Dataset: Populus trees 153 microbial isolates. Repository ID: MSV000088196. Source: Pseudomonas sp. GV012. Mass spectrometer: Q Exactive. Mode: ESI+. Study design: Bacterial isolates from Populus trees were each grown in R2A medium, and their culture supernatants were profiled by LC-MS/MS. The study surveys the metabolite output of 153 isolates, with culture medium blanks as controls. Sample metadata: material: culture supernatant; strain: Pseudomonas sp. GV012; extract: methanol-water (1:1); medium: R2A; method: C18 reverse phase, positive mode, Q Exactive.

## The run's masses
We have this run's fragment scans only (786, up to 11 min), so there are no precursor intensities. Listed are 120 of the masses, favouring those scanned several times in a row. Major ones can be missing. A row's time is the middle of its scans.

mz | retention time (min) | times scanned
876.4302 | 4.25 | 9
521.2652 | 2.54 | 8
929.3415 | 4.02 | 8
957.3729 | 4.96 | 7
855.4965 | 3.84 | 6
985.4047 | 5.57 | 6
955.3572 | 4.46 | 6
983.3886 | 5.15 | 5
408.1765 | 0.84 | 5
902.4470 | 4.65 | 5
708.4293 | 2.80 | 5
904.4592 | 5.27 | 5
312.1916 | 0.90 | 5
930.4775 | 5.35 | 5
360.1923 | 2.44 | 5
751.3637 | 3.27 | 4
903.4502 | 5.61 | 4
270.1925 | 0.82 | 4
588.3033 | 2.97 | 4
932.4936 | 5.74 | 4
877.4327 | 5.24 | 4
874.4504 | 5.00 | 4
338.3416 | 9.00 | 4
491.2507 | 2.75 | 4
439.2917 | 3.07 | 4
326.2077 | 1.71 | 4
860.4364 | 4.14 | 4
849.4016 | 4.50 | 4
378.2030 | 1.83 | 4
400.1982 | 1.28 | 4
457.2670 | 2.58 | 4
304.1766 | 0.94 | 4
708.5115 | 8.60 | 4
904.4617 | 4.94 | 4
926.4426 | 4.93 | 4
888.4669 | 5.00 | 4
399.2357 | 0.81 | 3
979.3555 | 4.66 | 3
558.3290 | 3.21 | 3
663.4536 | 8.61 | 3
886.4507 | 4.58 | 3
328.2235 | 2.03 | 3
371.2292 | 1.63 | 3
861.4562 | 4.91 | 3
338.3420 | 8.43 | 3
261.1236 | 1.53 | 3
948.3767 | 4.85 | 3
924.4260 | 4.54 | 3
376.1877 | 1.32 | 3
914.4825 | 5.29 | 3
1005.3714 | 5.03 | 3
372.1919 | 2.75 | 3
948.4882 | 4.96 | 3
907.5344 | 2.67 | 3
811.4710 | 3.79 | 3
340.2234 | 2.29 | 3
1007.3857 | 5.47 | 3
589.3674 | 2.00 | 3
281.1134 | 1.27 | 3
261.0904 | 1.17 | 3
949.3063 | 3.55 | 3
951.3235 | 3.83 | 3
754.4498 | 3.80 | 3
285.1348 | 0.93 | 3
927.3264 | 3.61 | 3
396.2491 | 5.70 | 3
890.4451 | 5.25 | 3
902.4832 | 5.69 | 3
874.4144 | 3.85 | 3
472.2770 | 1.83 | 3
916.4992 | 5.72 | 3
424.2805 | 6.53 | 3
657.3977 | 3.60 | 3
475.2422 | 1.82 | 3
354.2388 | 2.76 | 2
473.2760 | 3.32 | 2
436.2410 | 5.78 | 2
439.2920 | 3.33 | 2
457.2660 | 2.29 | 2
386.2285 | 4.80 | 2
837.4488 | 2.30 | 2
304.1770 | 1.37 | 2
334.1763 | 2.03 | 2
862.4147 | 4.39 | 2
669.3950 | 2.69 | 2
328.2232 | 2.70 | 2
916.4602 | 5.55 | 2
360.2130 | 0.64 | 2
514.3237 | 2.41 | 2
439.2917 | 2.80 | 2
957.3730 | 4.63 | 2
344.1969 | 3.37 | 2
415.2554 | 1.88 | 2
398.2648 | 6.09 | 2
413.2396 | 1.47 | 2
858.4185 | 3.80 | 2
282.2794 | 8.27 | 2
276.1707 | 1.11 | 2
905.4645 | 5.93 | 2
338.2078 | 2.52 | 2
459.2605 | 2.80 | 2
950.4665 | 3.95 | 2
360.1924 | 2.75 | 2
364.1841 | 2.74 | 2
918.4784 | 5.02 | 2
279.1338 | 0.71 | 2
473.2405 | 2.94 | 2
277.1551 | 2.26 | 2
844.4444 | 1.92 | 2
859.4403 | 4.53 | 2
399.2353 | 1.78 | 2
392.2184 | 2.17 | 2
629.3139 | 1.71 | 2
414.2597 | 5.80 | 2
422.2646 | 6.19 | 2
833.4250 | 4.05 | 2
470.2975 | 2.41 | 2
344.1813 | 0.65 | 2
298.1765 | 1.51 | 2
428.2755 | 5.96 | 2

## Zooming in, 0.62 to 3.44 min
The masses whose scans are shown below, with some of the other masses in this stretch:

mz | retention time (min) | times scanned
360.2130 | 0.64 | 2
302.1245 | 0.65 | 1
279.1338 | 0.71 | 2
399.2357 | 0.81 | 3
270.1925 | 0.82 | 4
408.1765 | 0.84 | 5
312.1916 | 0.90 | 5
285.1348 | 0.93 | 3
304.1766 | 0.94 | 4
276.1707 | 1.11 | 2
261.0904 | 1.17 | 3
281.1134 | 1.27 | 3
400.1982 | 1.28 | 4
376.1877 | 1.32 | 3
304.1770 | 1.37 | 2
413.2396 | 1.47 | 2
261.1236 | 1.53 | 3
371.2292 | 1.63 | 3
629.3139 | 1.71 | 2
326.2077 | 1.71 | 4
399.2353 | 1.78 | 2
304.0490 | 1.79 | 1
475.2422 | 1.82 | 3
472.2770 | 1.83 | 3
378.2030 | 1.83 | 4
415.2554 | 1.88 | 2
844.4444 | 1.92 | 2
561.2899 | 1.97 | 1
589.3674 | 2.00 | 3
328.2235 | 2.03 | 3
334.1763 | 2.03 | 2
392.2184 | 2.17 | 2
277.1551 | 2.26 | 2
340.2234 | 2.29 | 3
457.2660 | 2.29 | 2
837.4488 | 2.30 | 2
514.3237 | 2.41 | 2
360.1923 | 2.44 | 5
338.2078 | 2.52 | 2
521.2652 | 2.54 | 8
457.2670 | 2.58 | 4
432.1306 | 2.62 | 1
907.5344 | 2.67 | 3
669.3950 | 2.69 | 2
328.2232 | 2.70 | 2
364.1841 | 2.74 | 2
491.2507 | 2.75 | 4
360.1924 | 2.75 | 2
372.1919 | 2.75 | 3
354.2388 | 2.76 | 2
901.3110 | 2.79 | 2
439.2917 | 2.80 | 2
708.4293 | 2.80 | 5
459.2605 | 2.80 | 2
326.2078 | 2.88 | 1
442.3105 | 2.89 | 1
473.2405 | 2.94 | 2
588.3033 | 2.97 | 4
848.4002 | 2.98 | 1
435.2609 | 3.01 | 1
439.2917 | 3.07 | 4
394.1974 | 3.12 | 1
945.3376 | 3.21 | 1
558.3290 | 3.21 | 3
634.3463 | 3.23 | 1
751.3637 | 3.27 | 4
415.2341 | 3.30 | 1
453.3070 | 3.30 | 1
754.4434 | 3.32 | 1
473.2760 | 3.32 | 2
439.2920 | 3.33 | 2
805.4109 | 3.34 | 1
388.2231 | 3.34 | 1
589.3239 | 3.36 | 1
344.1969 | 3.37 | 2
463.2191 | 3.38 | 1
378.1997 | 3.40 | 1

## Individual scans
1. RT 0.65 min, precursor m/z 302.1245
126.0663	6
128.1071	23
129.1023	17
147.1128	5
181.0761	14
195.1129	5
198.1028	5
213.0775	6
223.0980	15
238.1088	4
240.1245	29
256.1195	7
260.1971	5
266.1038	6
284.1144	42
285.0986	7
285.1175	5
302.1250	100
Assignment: Best ion formula, uncertain: C14H16N5O3+.
Fragment ions: 126.0663 = C5H8N3O+ | 181.0761 = C12H9N2+ | 198.1028 = C12H12N3+ | 213.0775 = C11H9N4O+ loss of C3H7NO2 | 223.0980 = C13H11N4+ loss of CH5NO3 | 238.1088 = C13H12N5+ loss of CH2O2 + H2O | 240.1245 = C13H14N5+ loss of CH2O3 | 256.1195 = C13H14N5O+ loss of CH2O2 | 266.1038 = C14H12N5O+ loss of 2 H2O | 284.1144 = C14H14N5O2+ loss of H2O | 285.0986 = C14H13N4O3+ loss of NH3 | 302.1250 = precursor

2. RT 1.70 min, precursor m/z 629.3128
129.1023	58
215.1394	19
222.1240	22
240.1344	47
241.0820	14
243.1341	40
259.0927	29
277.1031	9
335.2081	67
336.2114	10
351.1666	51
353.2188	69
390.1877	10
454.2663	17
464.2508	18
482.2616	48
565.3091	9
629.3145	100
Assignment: Ion C27H45N6O11+, likely [M+H]+ of C27H44N6O11; structure open.
Fragment ions: 215.1394 = C10H19N2O3+ | 222.1240 = C11H16N3O2+ | 240.1344 = C11H18N3O3+ | 241.0820 = C10H13N2O5+ | 243.1341 = C11H19N2O4+ | 259.0927 = C10H15N2O6+ | 277.1031 = C10H17N2O7+ | 335.2081 = C17H27N4O3+ | 353.2188 = C17H29N4O4+ | 390.1877 = C16H28N3O8+ | 629.3145 = precursor

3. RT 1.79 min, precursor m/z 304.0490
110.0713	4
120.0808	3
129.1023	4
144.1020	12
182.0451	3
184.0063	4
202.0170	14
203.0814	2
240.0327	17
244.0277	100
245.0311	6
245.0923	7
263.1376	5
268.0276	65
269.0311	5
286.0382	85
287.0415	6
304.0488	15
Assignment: Ion C11H14NO7S+, likely [M+H]+ of C11H13NO7S; structure open.
Fragment ions: 184.0063 = C7H6NO3S+ | 202.0170 = C7H8NO4S+ | 240.0327 = C10H10NO4S+ loss of CH2O2 + H2O | 244.0277 = C9H10NO5S+ loss of C2H4O2 | 268.0276 = C11H10NO5S+ loss of 2 H2O | 286.0382 = C11H12NO6S+ loss of H2O | 304.0488 = precursor

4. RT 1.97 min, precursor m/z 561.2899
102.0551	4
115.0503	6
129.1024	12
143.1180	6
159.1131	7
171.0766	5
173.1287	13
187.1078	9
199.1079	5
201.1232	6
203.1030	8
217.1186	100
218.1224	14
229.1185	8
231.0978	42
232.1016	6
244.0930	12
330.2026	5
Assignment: By mass alone: 173.1287 C8H17N2O2+, 171.0766 C7H11N2O3+, 159.1131 C7H15N2O2+, 143.1180 C7H15N2O+, 115.0503 C4H7N2O2+. Formula: undetermined. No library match.

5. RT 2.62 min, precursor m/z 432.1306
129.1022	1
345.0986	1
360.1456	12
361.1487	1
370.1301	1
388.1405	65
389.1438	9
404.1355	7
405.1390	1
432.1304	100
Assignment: Losses from the precursor: CO to 404.1355, CO2 to 388.1405. Formula: undetermined. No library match.

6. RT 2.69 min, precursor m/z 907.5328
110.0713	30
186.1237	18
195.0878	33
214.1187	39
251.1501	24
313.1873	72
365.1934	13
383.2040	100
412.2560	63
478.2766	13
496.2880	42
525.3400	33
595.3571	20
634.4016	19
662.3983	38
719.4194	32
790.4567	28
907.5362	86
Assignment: By mass alone: 110.0713 C5H8N3+. Often a marker: 110.0713 (histidine immonium); isomers are possible. Formula: undetermined. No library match.

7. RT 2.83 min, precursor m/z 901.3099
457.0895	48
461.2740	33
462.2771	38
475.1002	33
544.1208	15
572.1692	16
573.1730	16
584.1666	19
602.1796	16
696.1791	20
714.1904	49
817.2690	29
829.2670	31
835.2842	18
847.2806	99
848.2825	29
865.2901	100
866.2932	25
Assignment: Losses from the precursor: 2 H2O to 865.2901, 3 H2O to 847.2806. Formula: undetermined. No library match.

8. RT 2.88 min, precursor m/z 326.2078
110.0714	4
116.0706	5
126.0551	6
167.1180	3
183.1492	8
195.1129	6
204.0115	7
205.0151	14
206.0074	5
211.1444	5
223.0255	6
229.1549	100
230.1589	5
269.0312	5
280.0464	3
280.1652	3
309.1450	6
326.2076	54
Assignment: [M+H]+ of C16H27N3O4; a weak lead is Pro-Pro-Ile, CCC(C)C(NC(=O)C1CCCN1C(=O)C1CCCN1)C(=O)O or something close to it.
Fragment ions: 110.0714 = C5H8N3+ | 116.0706 = C5H10NO2+ | 126.0551 = C6H8NO2+ | 183.1492 = C10H19N2O+ | 195.1129 = C10H15N2O2+ | 211.1444 = C11H19N2O2+ | 229.1549 = C11H21N2O3+ loss of C5H7NO | 326.2076 = precursor

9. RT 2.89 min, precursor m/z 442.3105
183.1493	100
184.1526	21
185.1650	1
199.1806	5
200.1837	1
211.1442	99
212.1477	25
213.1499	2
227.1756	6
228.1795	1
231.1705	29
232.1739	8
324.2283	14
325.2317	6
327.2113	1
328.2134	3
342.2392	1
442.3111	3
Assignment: Best ion formula, uncertain: C22H41N4O5+. What was isolated is the M+1 isotope of that ion.

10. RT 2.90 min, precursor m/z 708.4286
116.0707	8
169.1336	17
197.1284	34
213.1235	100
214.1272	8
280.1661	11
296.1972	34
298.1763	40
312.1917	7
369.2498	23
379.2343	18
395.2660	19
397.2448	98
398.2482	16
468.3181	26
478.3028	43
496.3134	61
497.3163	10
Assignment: [M+H]+ of C34H57N7O9; probably CC(C)C(NC(=O)C(NC(=O)C1CCCN1C(=O)C(N)C(C)O)C(C)C)C(=O)NC(C(=O)N1CCCC1C(=O)N1CCCC1C(=O)O)C(C)C or a near isomer. Class: Polypeptides.
Fragment ions: 116.0707 = C5H10NO2+ | 169.1336 = C9H17N2O+ | 197.1284 = C10H17N2O2+ | 213.1235 = C10H17N2O3+ | 280.1661 = C14H22N3O3+ | 296.1972 = C15H26N3O3+ | 298.1763 = C14H24N3O4+ | 312.1917 = C15H26N3O4+ | 395.2660 = C20H35N4O4+ | 496.3134 = C24H42N5O6+

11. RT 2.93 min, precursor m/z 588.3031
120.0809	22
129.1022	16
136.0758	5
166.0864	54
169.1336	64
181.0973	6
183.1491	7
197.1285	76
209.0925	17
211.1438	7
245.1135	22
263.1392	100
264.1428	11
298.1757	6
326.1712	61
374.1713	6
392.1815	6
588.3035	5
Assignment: [M+H]+ of C29H41N5O8; probably CC(C)C(NC(=O)C1CCCN1)C(=O)NC(CCC(=O)O)C(=O)N1CCCC1C(=O)NC(Cc1ccccc1)C(=O)O or a near isomer. Class: Polypeptides.
Fragment ions: 120.0809 = C8H10N+ | 136.0758 = C8H10NO+ | 166.0864 = C9H12NO2+ | 169.1336 = C9H17N2O+ | 181.0973 = C9H13N2O2+ | 183.1491 = C10H19N2O+ | 197.1285 = C10H17N2O2+ | 209.0925 = C10H13N2O3+ | 211.1438 = C11H19N2O2+ | 245.1135 = C10H17N2O5+ | 263.1392 = C14H19N2O3+ | 298.1757 = C14H24N3O4+ | 326.1712 = C15H24N3O5+ | 374.1713 = C19H24N3O5+ | 392.1815 = C19H26N3O6+ | 588.3035 = precursor

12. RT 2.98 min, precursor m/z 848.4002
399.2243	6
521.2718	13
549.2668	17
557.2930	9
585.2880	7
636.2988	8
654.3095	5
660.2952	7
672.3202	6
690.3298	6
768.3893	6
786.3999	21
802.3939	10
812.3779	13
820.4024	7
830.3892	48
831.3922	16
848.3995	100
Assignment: Losses from the precursor: H2O to 830.3892, 2 H2O to 812.3779, CH2O2 to 802.3939. Formula: undetermined. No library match.

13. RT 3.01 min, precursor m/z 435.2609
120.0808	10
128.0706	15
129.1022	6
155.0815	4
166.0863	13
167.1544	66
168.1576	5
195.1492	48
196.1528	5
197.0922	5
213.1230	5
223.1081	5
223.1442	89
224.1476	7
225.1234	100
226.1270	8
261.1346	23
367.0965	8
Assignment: Ion C22H35N4O5+, likely [M+H]+ of C22H34N4O5; structure open.
Fragment ions: 120.0808 = C8H10N+ | 128.0706 = C6H10NO2+ | 155.0815 = C7H11N2O2+ | 166.0863 = C9H12NO2+ | 167.1544 = C10H19N2+ | 195.1492 = C11H19N2O+ | 197.0922 = C9H13N2O3+ | 213.1230 = C10H17N2O3+ | 223.1081 = C11H15N2O3+ | 223.1442 = C12H19N2O2+ | 225.1234 = C11H17N2O3+ | 261.1346 = C13H17N4O2+

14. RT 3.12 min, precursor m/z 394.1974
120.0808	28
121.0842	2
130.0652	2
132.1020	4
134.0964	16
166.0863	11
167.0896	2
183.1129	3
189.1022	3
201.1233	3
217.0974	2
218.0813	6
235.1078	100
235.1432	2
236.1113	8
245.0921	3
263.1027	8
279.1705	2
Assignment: Ion C19H28N3O6+, likely [M+H]+ of C19H27N3O6; structure open.
Possible structures for C19H27N3O6 [M+H]+ (probability): Asp-Phe-Leu, CC(C)CC(NC(=O)C(Cc1ccccc1)NC(=O)C(N)CC(=O)O)C(=O)O: 0.11 | Asp-Phe-Ile, CCC(C)C(NC(=O)C(Cc1ccccc1)NC(=O)C(N)CC(=O)O)C(=O)O: 0.08 | not listed: 0.81
Fragment ions: 120.0808 = C8H10N+ | 132.1020 = C6H14NO2+ | 134.0964 = C9H12N+ | 166.0863 = C9H12NO2+ | 218.0813 = C12H12NO3+ | 235.1078 = C12H15N2O3+ | 263.1027 = C13H15N2O4+

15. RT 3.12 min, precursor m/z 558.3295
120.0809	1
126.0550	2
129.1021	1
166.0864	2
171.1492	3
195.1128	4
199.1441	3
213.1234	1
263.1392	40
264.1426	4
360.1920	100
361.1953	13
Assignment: [M+H]+ of C29H43N5O6; probably CC(C)C(N)C(=O)NC(C(=O)N1CCCC1C(=O)N1CCCC1C(=O)NC(Cc1ccccc1)C(=O)O)C(C)C or a near isomer. Class: Polypeptides.
Fragment ions: 195.1128 = C10H15N2O2+ | 263.1392 = C14H19N2O3+ | 360.1920 = C19H26N3O4+

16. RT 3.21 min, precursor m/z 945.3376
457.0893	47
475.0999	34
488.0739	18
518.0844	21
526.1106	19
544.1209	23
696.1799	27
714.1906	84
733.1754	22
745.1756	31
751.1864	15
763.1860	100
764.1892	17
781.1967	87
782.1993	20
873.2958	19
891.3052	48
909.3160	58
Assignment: Losses from the precursor: 2 H2O to 909.3160, 3 H2O to 891.3052. Formula: undetermined. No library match.

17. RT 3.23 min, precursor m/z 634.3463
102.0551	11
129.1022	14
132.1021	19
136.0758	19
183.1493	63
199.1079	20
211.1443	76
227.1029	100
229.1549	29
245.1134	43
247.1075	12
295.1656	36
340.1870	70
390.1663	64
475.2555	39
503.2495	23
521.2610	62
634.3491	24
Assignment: [M+H]+ of C31H47N5O9; a weak lead is CCC(C)C(NC(=O)C(Cc1ccc(O)cc1)NC(=O)C(CC(C)C)NC(=O)C1CCCN1C(=O)C(N)CCC(=O)O)C(=O)O or something close to it. Class: Polypeptides.
Fragment ions: 102.0551 = C4H8NO2+ | 132.1021 = C6H14NO2+ | 136.0758 = C8H10NO+ | 183.1493 = C10H19N2O+ | 199.1079 = C9H15N2O3+ | 211.1443 = C11H19N2O2+ | 227.1029 = C10H15N2O4+ | 229.1549 = C11H21N2O3+ | 245.1134 = C10H17N2O5+ | 247.1075 = C13H15N2O3+ | 295.1656 = C15H23N2O4+ | 340.1870 = C16H26N3O5+ | 390.1663 = C19H24N3O6+ | 475.2555 = C24H35N4O6+ | 503.2495 = C25H35N4O7+ | 521.2610 = C25H37N4O8+ | 634.3491 = precursor

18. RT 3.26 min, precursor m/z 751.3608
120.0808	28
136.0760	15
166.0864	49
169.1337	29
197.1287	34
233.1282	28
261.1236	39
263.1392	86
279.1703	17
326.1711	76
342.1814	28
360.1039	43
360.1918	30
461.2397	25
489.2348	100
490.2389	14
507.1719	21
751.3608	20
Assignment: By mass alone: 169.1337 C9H17N2O+, 136.0760 C8H10NO+, 120.0808 C8H10N+. Often a marker: 136.0760 (tyrosine immonium), 120.0808 (phenylalanine immonium); isomers are possible. Candidate ion formulas, none certain: C32H55N4O16+ 0.21. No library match.

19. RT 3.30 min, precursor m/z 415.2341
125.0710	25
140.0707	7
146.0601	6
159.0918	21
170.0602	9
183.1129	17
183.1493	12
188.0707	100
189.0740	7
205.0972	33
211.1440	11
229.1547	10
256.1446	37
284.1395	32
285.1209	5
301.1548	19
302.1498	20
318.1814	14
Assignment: [M+H]+ of C22H30N4O4; a weak lead is CCC(C)C(NC(=O)C(Cc1c[nH]c2ccccc12)NC(=O)C1CCCN1)C(=O)O or something close to it. Class: Carboxylic acids and derivatives.
Fragment ions: 125.0710 = C6H9N2O+ | 140.0707 = C7H10NO2+ | 146.0601 = C9H8NO+ | 159.0918 = C10H11N2+ | 170.0602 = C11H8NO+ | 183.1129 = C9H15N2O2+ | 183.1493 = C10H19N2O+ | 188.0707 = C11H10NO2+ | 205.0972 = C11H13N2O2+ | 211.1440 = C11H19N2O2+ | 229.1547 = C11H21N2O3+ | 256.1446 = C15H18N3O+ | 284.1395 = C16H18N3O2+ | 301.1548 = C17H21N2O3+ | 302.1498 = C16H20N3O3+ | 318.1814 = C17H24N3O3+ loss of C5H7NO

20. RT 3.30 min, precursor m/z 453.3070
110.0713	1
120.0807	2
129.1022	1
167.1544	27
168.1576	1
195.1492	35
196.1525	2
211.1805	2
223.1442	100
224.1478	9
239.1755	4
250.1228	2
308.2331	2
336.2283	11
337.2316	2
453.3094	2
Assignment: Ion C23H41N4O5+, likely [M+H]+ of C23H40N4O5; structure open.
Fragment ions: 167.1544 = C10H19N2+ | 195.1492 = C11H19N2O+ | 223.1442 = C12H19N2O2+ | 336.2283 = C18H30N3O3+ | 453.3094 = precursor

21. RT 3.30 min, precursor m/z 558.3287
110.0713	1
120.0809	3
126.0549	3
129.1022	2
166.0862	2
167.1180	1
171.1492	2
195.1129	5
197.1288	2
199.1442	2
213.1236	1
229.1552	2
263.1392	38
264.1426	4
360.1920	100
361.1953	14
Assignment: [M+H]+ of C29H43N5O6; probably CC(C)C(N)C(=O)NC(C(=O)N1CCCC1C(=O)N1CCCC1C(=O)NC(Cc1ccccc1)C(=O)O)C(C)C or a near isomer. Class: Polypeptides.
Fragment ions: 195.1129 = C10H15N2O2+ | 263.1392 = C14H19N2O3+ | 360.1920 = C19H26N3O4+

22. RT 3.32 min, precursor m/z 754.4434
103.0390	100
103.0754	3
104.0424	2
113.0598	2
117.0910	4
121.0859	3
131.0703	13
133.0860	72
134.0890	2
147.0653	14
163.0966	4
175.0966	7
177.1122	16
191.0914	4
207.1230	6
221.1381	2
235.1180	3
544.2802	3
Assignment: Ion C32H68NO18+, likely [M+NH4]+ of C32H64O18; structure open.
Fragment ions: 103.0390 = C4H7O3+ | 117.0910 = C6H13O2+ | 131.0703 = C6H11O3+ | 133.0860 = C6H13O3+ | 147.0653 = C6H11O4+ | 163.0966 = C7H15O4+ | 175.0966 = C8H15O4+ | 177.1122 = C8H17O4+ | 207.1230 = C9H19O5+

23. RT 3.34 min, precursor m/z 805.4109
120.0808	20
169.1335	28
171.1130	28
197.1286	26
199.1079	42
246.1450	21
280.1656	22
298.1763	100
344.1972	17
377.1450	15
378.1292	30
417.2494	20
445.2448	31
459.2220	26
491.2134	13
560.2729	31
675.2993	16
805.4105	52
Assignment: Best ion formula, uncertain: C37H57N8O12+.
Fragment ions: 120.0808 = C8H10N+ | 169.1335 = C9H17N2O+ | 171.1130 = C8H15N2O2+ | 197.1286 = C10H17N2O2+ | 199.1079 = C9H15N2O3+ | 246.1450 = C10H20N3O4+ | 280.1656 = C14H22N3O3+ | 298.1763 = C14H24N3O4+ | 344.1972 = C19H26N3O3+ | 675.2993 = C31H43N6O11+ | 805.4105 = precursor

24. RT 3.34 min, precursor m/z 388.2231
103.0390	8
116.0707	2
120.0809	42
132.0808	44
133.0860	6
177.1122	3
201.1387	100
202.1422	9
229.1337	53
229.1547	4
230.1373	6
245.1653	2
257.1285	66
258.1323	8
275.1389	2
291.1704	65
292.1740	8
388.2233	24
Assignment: Ion C21H30N3O4+, likely [M+H]+ of C21H29N3O4; structure open. Class: Carboxylic acids and derivatives.
Fragment ions: 103.0390 = C4H7O3+ | 120.0809 = C8H10N+ | 132.0808 = C9H10N+ | 201.1387 = C13H17N2+ | 229.1337 = C14H17N2O+ | 257.1285 = C15H17N2O2+ | 291.1704 = C16H23N2O3+ loss of C5H7NO | 388.2233 = precursor

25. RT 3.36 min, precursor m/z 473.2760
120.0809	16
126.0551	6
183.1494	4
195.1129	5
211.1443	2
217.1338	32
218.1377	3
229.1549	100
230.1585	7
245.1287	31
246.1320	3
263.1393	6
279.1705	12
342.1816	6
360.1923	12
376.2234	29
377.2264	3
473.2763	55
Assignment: Ion C25H37N4O5+, likely [M+H]+ of C25H36N4O5; structure open. Class: Polypeptides.
Fragment ions: 120.0809 = C8H10N+ | 126.0551 = C6H8NO2+ | 195.1129 = C10H15N2O2+ | 217.1338 = C13H17N2O+ | 229.1549 = C11H21N2O3+ | 245.1287 = C14H17N2O2+ | 263.1393 = C14H19N2O3+ | 279.1705 = C15H23N2O3+ | 342.1816 = C19H24N3O3+ | 360.1923 = C19H26N3O4+ | 376.2234 = C20H30N3O4+ loss of C5H7NO | 473.2763 = precursor

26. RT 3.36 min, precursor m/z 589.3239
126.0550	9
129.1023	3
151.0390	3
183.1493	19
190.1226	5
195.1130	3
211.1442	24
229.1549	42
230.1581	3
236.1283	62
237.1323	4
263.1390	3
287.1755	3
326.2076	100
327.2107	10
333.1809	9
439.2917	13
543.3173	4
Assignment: By mass alone: 126.0550 C6H8NO2+. Candidate ion formulas, none certain: C30H45N4O8+ 0.36. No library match.

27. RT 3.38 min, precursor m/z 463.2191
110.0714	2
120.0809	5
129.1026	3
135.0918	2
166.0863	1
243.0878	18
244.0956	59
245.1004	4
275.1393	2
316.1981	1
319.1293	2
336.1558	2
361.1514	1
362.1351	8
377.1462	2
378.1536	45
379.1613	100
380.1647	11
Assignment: Candidate ion formulas, none certain: C22H31N4O7+ 0.29. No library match.

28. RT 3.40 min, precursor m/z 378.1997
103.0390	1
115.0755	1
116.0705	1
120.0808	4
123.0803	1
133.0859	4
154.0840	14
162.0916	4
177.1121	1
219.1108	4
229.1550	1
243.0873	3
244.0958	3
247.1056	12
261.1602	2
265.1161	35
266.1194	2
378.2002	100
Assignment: Ion C17H29N3NaO5+, likely [M+Na]+ of C17H29N3O5; structure open.
Fragment ions: 103.0390 = C4H7O3+ | 120.0808 = C8H10N+ | 154.0840 = C6H13NNaO2+ | 162.0916 = C10H12NO+ | 219.1108 = C10H16N2NaO2+ | 247.1056 = C11H16N2NaO3+ | 261.1602 = C15H21N2O2+ | 265.1161 = C11H18N2NaO4+ | 378.2002 = precursor

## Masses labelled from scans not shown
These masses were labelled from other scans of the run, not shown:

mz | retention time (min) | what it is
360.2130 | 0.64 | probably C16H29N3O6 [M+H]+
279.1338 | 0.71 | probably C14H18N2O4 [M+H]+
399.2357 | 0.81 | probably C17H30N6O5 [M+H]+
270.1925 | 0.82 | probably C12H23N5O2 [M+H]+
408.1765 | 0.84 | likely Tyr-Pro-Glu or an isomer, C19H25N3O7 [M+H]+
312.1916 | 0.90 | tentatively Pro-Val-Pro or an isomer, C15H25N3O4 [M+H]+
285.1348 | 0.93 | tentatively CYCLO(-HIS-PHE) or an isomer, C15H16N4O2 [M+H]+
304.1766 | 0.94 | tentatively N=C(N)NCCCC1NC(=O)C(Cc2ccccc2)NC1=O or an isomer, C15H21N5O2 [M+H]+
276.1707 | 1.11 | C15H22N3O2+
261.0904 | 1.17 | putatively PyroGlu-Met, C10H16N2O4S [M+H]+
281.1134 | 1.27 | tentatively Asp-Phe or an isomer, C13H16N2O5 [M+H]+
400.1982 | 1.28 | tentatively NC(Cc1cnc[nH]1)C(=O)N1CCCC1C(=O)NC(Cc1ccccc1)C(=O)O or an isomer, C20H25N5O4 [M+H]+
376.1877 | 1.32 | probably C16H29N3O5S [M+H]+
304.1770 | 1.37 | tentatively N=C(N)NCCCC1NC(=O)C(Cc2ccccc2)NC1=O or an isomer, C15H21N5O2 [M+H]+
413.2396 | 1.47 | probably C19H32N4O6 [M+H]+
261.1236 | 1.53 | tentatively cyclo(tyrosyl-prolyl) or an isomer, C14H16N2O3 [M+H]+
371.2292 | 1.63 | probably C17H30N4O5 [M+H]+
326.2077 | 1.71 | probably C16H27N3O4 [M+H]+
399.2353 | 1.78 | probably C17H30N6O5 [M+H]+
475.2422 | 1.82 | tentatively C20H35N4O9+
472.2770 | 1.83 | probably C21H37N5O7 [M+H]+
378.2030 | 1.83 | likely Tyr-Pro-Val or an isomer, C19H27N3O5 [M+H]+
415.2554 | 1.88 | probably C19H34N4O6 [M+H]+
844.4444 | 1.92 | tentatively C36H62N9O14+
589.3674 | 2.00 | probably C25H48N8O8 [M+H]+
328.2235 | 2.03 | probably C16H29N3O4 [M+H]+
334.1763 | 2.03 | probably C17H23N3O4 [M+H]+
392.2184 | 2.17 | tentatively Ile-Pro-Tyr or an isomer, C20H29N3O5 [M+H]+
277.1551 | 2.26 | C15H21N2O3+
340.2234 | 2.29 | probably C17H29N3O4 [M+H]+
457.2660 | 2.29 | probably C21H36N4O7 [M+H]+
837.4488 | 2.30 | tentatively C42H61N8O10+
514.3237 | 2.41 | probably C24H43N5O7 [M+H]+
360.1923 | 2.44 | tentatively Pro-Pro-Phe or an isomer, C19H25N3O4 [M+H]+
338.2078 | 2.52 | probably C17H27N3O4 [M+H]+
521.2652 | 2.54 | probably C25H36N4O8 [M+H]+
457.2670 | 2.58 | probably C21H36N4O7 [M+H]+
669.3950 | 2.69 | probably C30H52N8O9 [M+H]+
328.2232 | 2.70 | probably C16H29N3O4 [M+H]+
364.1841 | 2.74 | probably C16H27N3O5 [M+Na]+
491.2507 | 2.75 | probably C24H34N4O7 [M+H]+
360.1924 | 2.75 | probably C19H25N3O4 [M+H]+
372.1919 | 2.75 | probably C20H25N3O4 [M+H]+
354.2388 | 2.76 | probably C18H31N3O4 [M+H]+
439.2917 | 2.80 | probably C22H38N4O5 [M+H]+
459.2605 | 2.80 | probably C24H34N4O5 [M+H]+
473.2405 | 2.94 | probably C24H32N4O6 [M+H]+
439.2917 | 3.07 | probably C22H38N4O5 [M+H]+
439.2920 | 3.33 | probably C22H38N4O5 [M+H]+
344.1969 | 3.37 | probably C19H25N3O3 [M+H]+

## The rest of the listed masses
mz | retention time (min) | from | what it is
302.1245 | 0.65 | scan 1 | tentatively C14H16N5O3+
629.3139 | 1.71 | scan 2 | probably C27H44N6O11 [M+H]+
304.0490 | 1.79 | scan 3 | probably C11H13NO7S [M+H]+
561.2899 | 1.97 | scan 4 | unlabelled
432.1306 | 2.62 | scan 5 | unlabelled
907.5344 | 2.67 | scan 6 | unlabelled
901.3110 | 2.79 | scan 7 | unlabelled
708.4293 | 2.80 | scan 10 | likely CC(C)C(NC(=O)C(NC(=O)C1CCCN1C(=O)C(N)C(C)O)C(C)C)C(=O)NC(C(=O)N1CCCC1C(=O)N1CCCC1C(=O)O)C(C)C or an isomer, C34H57N7O9 [M+H]+
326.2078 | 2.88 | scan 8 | tentatively Pro-Pro-Ile or an isomer, C16H27N3O4 [M+H]+
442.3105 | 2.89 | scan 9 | perhaps an isotope peak of C22H41N4O5+
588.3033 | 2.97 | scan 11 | likely CC(C)C(NC(=O)C1CCCN1)C(=O)NC(CCC(=O)O)C(=O)N1CCCC1C(=O)NC(Cc1ccccc1)C(=O)O or an isomer, C29H41N5O8 [M+H]+
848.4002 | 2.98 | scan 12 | unlabelled
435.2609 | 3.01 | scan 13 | probably C22H34N4O5 [M+H]+
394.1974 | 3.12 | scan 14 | probably C19H27N3O6 [M+H]+
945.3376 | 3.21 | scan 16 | unlabelled
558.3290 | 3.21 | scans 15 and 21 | likely CC(C)C(N)C(=O)NC(C(=O)N1CCCC1C(=O)N1CCCC1C(=O)NC(Cc1ccccc1)C(=O)O)C(C)C or an isomer, C29H43N5O6 [M+H]+
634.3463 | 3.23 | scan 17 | tentatively CCC(C)C(NC(=O)C(Cc1ccc(O)cc1)NC(=O)C(CC(C)C)NC(=O)C1CCCN1C(=O)C(N)CCC(=O)O)C(=O)O or an isomer, C31H47N5O9 [M+H]+
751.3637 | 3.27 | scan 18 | unlabelled
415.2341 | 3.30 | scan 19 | tentatively CCC(C)C(NC(=O)C(Cc1c[nH]c2ccccc12)NC(=O)C1CCCN1)C(=O)O or an isomer, C22H30N4O4 [M+H]+
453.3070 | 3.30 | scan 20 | probably C23H40N4O5 [M+H]+
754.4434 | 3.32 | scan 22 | probably C32H64O18 [M+NH4]+
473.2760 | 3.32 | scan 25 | probably C25H36N4O5 [M+H]+
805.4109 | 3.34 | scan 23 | tentatively C37H57N8O12+
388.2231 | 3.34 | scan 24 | probably C21H29N3O4 [M+H]+
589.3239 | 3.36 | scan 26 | unlabelled
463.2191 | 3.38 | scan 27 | unlabelled
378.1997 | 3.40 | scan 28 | probably C17H29N3O5 [M+Na]+